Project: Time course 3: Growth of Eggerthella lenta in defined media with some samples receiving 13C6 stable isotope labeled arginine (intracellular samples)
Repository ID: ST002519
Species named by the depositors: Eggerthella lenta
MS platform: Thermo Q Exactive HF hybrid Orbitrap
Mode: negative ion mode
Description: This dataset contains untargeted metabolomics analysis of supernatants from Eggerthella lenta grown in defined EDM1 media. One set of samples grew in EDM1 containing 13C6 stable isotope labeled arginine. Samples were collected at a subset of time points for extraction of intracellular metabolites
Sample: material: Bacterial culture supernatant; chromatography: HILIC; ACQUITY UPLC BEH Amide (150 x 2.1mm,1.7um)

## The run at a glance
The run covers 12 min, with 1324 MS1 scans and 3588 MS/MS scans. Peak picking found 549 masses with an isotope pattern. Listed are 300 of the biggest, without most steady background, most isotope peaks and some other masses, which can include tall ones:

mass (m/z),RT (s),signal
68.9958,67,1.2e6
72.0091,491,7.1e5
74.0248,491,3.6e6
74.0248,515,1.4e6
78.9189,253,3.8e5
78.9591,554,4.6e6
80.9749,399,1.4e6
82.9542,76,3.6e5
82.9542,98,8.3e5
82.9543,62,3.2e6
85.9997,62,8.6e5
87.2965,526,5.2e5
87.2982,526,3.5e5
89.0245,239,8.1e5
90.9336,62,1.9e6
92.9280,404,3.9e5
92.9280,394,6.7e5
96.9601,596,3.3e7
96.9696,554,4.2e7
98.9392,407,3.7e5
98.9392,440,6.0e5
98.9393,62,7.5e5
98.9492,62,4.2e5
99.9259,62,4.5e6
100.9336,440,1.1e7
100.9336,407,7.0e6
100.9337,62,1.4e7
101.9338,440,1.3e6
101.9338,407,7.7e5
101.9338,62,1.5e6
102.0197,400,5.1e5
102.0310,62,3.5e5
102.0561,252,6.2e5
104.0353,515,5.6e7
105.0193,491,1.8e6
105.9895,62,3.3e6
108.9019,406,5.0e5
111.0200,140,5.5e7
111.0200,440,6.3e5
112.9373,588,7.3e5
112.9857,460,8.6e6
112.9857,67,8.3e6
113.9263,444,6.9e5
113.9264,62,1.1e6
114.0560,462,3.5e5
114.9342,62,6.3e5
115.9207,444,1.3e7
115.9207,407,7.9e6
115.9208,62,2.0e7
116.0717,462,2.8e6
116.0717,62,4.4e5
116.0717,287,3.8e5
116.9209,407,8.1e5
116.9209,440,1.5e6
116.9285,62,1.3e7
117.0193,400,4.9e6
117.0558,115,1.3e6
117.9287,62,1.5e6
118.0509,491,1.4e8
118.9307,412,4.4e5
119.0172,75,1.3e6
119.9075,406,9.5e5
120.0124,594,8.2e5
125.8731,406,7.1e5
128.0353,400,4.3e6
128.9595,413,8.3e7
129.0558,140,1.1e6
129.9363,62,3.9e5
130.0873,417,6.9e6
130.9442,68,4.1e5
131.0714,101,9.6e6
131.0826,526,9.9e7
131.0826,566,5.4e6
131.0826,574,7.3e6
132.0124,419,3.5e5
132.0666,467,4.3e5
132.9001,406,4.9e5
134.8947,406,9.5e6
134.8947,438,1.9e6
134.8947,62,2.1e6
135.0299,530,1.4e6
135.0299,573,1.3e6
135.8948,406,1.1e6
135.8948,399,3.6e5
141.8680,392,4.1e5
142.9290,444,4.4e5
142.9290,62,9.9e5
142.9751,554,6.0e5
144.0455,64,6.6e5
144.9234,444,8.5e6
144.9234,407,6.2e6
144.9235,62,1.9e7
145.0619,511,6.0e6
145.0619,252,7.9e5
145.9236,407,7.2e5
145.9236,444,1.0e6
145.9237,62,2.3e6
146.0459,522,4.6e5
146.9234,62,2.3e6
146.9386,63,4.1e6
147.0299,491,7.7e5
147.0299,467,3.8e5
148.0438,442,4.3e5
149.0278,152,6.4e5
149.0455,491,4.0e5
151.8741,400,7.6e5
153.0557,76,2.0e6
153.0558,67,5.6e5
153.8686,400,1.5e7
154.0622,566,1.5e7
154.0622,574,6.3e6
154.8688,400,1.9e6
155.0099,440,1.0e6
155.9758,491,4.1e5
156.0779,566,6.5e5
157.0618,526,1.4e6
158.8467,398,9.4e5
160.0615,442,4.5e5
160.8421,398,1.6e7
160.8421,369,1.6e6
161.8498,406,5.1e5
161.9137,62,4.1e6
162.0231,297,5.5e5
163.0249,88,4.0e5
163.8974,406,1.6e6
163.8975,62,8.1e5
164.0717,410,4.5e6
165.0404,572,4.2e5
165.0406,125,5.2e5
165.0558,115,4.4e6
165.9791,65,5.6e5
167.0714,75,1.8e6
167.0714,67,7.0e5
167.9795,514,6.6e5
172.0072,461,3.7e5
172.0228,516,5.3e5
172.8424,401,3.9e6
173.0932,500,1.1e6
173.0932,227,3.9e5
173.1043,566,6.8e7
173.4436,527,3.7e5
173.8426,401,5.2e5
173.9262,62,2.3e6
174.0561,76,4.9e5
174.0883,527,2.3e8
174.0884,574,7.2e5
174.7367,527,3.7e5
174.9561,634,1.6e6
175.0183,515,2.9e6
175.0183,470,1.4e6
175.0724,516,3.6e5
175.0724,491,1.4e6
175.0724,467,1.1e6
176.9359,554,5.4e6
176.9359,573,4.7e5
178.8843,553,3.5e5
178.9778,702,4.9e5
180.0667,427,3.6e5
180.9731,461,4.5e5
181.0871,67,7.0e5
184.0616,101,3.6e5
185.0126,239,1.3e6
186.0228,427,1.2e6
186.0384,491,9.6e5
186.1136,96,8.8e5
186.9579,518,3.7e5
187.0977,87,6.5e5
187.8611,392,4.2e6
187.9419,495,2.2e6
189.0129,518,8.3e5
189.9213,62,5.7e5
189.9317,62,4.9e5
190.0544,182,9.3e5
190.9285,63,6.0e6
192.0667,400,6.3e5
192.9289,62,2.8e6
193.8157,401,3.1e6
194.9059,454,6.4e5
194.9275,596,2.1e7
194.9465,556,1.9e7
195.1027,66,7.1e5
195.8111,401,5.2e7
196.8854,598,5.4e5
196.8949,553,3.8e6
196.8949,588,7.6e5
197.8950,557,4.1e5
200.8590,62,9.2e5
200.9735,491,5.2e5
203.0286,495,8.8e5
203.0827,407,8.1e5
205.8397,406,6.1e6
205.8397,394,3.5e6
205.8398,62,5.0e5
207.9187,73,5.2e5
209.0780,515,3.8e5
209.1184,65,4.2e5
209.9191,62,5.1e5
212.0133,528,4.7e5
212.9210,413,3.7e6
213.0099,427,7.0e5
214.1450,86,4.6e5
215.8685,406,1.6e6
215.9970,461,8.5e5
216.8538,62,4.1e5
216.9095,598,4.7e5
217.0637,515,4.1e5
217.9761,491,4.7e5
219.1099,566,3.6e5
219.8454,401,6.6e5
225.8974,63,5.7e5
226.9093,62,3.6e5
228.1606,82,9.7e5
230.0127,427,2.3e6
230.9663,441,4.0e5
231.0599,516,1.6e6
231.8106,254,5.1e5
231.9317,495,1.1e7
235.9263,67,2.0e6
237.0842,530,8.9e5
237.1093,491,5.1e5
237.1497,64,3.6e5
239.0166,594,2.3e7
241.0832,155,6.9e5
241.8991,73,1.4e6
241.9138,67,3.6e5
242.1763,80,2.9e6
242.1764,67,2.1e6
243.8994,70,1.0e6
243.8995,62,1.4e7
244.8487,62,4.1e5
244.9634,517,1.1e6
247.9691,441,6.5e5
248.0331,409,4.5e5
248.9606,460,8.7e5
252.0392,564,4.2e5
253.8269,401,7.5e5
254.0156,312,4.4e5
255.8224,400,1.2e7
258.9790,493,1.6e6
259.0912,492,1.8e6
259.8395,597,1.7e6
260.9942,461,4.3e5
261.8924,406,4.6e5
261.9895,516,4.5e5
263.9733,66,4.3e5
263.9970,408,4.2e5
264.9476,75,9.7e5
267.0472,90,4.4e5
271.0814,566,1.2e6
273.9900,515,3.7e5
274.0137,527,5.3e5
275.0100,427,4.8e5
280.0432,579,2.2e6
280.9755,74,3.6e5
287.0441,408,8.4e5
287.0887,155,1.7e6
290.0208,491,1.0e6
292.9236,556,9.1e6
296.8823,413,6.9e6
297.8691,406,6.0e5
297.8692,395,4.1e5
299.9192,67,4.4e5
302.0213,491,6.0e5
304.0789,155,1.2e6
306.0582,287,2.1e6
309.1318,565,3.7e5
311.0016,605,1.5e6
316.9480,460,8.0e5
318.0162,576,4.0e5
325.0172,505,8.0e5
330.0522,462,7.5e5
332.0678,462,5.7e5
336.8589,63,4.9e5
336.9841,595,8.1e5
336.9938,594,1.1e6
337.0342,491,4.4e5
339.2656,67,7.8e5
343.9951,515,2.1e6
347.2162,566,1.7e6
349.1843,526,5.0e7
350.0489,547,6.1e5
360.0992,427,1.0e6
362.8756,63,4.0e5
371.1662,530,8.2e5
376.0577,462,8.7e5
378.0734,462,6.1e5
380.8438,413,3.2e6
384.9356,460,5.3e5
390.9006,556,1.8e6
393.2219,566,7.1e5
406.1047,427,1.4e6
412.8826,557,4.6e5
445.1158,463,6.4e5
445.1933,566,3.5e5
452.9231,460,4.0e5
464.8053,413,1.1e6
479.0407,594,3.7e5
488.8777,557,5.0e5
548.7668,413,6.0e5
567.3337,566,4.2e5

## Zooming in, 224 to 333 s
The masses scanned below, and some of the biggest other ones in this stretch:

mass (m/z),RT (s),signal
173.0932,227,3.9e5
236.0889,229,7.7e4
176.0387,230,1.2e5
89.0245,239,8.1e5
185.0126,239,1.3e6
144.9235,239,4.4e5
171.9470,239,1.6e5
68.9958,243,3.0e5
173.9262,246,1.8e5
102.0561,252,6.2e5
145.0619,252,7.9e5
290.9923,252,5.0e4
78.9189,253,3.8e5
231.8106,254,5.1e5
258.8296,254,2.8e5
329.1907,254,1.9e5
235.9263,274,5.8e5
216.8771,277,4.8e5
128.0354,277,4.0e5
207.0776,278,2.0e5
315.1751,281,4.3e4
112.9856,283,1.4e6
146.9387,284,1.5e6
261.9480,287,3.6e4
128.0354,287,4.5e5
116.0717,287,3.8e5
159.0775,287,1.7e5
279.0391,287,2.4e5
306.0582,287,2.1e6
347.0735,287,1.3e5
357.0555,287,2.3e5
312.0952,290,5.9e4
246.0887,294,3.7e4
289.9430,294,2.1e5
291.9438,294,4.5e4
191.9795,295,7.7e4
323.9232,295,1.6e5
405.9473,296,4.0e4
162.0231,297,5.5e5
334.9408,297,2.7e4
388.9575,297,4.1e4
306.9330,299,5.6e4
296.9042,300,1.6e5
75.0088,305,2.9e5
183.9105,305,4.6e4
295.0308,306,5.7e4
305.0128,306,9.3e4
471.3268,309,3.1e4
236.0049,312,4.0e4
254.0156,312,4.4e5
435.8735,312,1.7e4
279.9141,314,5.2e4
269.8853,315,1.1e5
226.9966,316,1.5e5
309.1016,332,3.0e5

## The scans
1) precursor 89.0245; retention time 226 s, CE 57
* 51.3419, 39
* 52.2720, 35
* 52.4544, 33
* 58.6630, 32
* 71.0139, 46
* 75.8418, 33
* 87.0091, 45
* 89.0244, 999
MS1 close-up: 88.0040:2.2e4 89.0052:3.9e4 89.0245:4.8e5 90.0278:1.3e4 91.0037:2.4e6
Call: Composition C3H5O3-; not identified further. A better scan would help confirm this.

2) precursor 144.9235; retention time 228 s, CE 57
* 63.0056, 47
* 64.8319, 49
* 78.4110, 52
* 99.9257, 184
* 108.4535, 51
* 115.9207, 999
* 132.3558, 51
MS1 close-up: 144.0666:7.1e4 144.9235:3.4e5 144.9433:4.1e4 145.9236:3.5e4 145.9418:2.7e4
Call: Likely inorganic or metal-containing ion. A better scan would help confirm this.

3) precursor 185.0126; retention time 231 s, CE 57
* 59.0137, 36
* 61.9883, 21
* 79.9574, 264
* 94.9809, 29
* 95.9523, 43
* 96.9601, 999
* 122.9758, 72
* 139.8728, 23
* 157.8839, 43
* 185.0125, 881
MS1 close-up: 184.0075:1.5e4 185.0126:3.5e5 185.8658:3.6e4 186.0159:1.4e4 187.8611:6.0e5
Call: Likely formula C4H10O6S ([M-H]-, ion C4H9O6S-). Class: Organic sulfuric acids and derivatives.
Candidates for C4H10O6S [M-H]-, with the chance of each:
- 2-(2-hydroxyethoxy)ethyl hydrogen sulfate, O=S(=O)(O)OCCOCCO (in silico): 20%
- none of these: 80%
Fragment ions:
- 96.9601 HO4S-
- 122.9758 C2H3O4S-
- 185.0125 C4H9O6S- (precursor)

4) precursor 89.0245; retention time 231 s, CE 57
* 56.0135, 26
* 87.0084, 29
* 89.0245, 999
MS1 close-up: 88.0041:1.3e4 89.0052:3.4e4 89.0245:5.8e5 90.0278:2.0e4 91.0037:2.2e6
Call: Composition C3H5O3-; not identified further. A better scan would help confirm this.

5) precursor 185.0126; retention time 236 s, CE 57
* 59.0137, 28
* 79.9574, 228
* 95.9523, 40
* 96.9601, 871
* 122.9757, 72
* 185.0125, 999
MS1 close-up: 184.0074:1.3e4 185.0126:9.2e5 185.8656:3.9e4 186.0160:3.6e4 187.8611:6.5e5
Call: Likely formula C4H10O6S ([M-H]-, ion C4H9O6S-). Class: Organic sulfuric acids and derivatives.
Candidates for C4H10O6S [M-H]-, with the chance of each:
- 2-(2-hydroxyethoxy)ethyl hydrogen sulfate, O=S(=O)(O)OCCOCCO (in silico): 20%
- none of these: 80%
Fragment ions:
- 96.9601 HO4S-
- 122.9757 C2H3O4S-
- 185.0125 C4H9O6S- (precursor)

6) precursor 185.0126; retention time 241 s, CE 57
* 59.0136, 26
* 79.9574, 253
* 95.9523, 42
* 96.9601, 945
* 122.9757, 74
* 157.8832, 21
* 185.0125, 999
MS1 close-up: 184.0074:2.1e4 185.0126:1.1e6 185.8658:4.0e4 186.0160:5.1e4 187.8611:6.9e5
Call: Likely formula C4H10O6S ([M-H]-, ion C4H9O6S-). Class: Organic sulfuric acids and derivatives.
Candidates for C4H10O6S [M-H]-, with the chance of each:
- 2-(2-hydroxyethoxy)ethyl hydrogen sulfate, O=S(=O)(O)OCCOCCO (in silico): 20%
- none of these: 80%
Fragment ions:
- 96.9601 HO4S-
- 122.9757 C2H3O4S-
- 185.0125 C4H9O6S- (precursor)

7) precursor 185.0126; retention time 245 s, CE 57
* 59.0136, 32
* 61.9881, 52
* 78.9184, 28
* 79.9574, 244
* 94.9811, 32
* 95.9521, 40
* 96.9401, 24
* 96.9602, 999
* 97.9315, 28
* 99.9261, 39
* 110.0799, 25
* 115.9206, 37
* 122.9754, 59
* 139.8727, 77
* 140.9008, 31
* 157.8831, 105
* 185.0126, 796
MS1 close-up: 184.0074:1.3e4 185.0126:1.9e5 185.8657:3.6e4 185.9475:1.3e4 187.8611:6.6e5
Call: Likely formula C4H10O6S ([M-H]-, ion C4H9O6S-). Class: Organic sulfuric acids and derivatives.
Candidates for C4H10O6S [M-H]-, with the chance of each:
- 2-(2-hydroxyethoxy)ethyl hydrogen sulfate, O=S(=O)(O)OCCOCCO (in silico): 20%
- none of these: 80%
Fragment ions:
- 96.9602 HO4S-
- 122.9754 C2H3O4S-
- 185.0126 C4H9O6S- (precursor)

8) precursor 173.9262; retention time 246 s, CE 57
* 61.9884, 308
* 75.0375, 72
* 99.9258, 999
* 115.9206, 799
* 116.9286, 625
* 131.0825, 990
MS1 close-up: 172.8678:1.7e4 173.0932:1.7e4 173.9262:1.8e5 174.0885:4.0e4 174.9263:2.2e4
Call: Likely metal adduct ion.

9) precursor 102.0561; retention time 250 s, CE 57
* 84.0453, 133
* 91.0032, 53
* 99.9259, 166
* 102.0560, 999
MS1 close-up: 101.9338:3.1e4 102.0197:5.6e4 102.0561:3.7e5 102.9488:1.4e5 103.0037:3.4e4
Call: Likely formula C4H9NO2 ([M-H]-, ion C4H8NO2-).

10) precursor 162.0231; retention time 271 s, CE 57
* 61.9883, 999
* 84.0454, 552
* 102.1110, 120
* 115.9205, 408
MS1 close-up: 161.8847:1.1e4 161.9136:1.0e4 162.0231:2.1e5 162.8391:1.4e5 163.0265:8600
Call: Composition C5H8NO3S-; not identified further. Class: Carboxylic acids and derivatives.
Fragment ions:
- 84.0454 C4H6NO-

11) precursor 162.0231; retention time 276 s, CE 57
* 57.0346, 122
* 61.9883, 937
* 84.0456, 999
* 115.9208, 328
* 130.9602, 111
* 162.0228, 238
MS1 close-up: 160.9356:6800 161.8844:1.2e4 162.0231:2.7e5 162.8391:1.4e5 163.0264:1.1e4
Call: Composition C5H8NO3S-; not identified further. Class: Carboxylic acids and derivatives.
Fragment ions:
- 57.0346 C3H5O-
- 84.0456 C4H6NO-
- 162.0228 C5H8NO3S- (precursor)

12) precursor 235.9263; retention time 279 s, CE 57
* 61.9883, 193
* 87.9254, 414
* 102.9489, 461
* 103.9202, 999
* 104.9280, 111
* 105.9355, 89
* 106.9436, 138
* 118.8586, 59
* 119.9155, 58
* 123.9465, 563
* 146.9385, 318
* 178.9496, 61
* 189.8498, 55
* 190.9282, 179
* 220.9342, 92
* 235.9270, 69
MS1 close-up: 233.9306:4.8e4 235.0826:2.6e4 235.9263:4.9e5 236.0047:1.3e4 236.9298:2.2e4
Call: Likely inorganic or metal-containing ion.

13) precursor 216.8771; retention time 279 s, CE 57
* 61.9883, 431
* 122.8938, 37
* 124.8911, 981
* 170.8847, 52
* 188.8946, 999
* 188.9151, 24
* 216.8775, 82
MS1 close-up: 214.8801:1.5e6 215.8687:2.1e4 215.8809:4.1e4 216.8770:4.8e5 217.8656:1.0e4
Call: Likely inorganic or metal-containing ion.

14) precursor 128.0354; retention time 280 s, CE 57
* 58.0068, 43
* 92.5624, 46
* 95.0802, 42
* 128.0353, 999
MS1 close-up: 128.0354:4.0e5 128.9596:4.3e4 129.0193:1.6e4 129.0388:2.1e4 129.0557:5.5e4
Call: Composition C5H6NO3-; not identified further. A better scan would help confirm this.

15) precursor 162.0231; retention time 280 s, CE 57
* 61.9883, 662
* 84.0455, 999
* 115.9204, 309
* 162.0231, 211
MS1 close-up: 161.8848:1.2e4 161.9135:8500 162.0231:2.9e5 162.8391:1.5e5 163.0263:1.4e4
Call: Composition C5H8NO3S-; not identified further. Class: Carboxylic acids and derivatives.
Fragment ions:
- 84.0455 C4H6NO-
- 162.0231 C5H8NO3S- (precursor)

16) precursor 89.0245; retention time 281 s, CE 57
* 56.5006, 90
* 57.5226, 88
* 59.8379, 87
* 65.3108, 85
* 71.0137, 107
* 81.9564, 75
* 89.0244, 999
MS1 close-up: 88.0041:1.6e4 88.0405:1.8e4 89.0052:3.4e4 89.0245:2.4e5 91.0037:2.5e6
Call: Likely formula C3H6O3 ([M-H]-, ion C3H5O3-).

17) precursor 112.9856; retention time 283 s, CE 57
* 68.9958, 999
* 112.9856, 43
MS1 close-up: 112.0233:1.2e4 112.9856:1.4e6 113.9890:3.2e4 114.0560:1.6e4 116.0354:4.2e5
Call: [M-H]- of C2HF3O2, probably Trifluoroacetic acid, O=C(O)C(F)(F)F. A better scan would help confirm this.
Candidates for C2HF3O2 [M-H]-, with the chance of each:
- Trifluoroacetic acid, O=C(O)C(F)(F)F: 76%
- none of these: 24%
Fragment ions:
- 68.9958 CF3-
- 112.9856 C2F3O2- (precursor)

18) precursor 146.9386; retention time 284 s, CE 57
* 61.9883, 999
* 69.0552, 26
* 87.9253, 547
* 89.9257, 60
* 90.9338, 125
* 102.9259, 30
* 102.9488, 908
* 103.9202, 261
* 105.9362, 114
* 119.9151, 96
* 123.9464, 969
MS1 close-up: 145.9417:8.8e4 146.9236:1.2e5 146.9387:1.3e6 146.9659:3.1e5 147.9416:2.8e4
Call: Likely inorganic or metal-containing ion.

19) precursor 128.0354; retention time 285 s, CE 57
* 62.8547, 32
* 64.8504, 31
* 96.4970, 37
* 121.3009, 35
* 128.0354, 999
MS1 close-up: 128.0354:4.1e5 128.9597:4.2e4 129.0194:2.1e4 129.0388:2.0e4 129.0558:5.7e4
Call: Composition C5H6NO3-; not identified further. A better scan would help confirm this.

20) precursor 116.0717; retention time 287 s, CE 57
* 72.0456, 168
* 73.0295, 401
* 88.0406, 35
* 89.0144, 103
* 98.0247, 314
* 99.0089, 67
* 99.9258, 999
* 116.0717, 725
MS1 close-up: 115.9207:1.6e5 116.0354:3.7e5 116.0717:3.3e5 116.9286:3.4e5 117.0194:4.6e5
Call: Likely formula C5H11NO2 ([M-H]-, ion C5H10NO2-). Some main peaks are unassigned, so the spectrum may be mixed. The spectrum may be mixed.

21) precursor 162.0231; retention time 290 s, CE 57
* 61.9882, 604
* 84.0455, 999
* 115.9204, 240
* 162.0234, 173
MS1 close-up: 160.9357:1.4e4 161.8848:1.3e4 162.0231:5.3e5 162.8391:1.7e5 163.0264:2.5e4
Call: Composition C5H8NO3S-; not identified further. Class: Carboxylic acids and derivatives.
Fragment ions:
- 84.0455 C4H6NO-
- 162.0234 C5H8NO3S- (precursor)

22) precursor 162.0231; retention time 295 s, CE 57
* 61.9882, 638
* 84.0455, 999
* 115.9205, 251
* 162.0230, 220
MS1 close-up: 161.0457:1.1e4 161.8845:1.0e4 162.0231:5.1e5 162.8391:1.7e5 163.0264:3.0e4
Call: Composition C5H8NO3S-; not identified further. Class: Carboxylic acids and derivatives.
Fragment ions:
- 84.0455 C4H6NO-
- 162.0230 C5H8NO3S- (precursor)

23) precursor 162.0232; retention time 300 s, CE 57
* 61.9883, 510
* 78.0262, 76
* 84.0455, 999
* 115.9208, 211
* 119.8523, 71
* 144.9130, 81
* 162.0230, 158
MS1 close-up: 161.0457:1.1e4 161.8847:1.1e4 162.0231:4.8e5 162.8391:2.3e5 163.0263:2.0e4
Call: Composition C5H8NO3S-; not identified further. Class: Carboxylic acids and derivatives.
Fragment ions:
- 84.0455 C4H6NO-
- 162.0230 C5H8NO3S- (precursor)

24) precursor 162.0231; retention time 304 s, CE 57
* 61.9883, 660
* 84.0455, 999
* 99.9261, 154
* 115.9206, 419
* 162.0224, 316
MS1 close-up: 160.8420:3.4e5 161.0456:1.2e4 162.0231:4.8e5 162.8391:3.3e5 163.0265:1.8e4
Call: Composition C5H8NO3S-; not identified further. Class: Carboxylic acids and derivatives.
Fragment ions:
- 84.0455 C4H6NO-
- 162.0224 C5H8NO3S- (precursor)

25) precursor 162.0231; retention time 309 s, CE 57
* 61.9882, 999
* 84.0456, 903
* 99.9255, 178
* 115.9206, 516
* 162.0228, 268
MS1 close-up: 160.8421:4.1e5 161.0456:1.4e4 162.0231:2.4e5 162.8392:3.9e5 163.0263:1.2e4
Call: Composition C5H8NO3S-; not identified further. Class: Carboxylic acids and derivatives.
Fragment ions:
- 84.0456 C4H6NO-
- 162.0228 C5H8NO3S- (precursor)

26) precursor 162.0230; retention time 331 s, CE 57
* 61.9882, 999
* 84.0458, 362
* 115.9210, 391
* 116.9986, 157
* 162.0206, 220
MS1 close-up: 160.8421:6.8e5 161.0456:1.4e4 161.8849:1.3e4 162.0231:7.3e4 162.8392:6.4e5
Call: Composition C5H8NO3S-; not identified further. Class: Carboxylic acids and derivatives.
Fragment ions:
- 84.0458 C4H6NO-

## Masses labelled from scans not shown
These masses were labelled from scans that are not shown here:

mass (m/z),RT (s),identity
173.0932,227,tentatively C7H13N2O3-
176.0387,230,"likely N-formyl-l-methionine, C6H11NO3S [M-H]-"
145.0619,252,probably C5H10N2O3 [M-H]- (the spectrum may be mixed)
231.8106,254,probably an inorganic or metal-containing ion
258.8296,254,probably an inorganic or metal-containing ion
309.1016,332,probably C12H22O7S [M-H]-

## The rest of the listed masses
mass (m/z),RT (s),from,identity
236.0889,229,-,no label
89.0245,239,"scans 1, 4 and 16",probably C3H6O3 [M-H]-
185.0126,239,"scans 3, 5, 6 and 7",probably C4H10O6S [M-H]-
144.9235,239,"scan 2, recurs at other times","probably an inorganic or metal-containing ion (perhaps background, or a peak's tail)"
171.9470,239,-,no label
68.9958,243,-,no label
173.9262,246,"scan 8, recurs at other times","probably a metal adduct ion (perhaps background, or a peak's tail)"
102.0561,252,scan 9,probably C4H9NO2 [M-H]-
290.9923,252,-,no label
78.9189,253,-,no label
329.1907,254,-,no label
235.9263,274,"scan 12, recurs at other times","probably an inorganic or metal-containing ion (perhaps background, or a peak's tail)"
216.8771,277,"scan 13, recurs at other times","probably an inorganic or metal-containing ion (perhaps background, or a peak's tail)"
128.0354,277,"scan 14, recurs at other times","probably C5H6NO3- (perhaps background, or a peak's tail)"
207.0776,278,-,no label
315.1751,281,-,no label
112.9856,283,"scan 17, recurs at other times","likely Trifluoroacetic acid, C2HF3O2 [M-H]-, usually a lab contaminant (perhaps background, or a peak's tail)"
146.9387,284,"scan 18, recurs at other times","probably an inorganic or metal-containing ion (perhaps background, or a peak's tail)"
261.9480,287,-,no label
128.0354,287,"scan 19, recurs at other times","probably C5H6NO3- (perhaps background, or a peak's tail)"
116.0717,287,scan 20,probably C5H11NO2 [M-H]- (the spectrum may be mixed)
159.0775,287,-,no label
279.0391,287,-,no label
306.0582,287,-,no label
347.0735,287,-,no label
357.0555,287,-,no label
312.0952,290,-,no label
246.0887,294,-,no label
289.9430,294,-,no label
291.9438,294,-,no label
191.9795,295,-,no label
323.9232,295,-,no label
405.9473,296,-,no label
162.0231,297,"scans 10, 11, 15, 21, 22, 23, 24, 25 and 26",C5H8NO3S-
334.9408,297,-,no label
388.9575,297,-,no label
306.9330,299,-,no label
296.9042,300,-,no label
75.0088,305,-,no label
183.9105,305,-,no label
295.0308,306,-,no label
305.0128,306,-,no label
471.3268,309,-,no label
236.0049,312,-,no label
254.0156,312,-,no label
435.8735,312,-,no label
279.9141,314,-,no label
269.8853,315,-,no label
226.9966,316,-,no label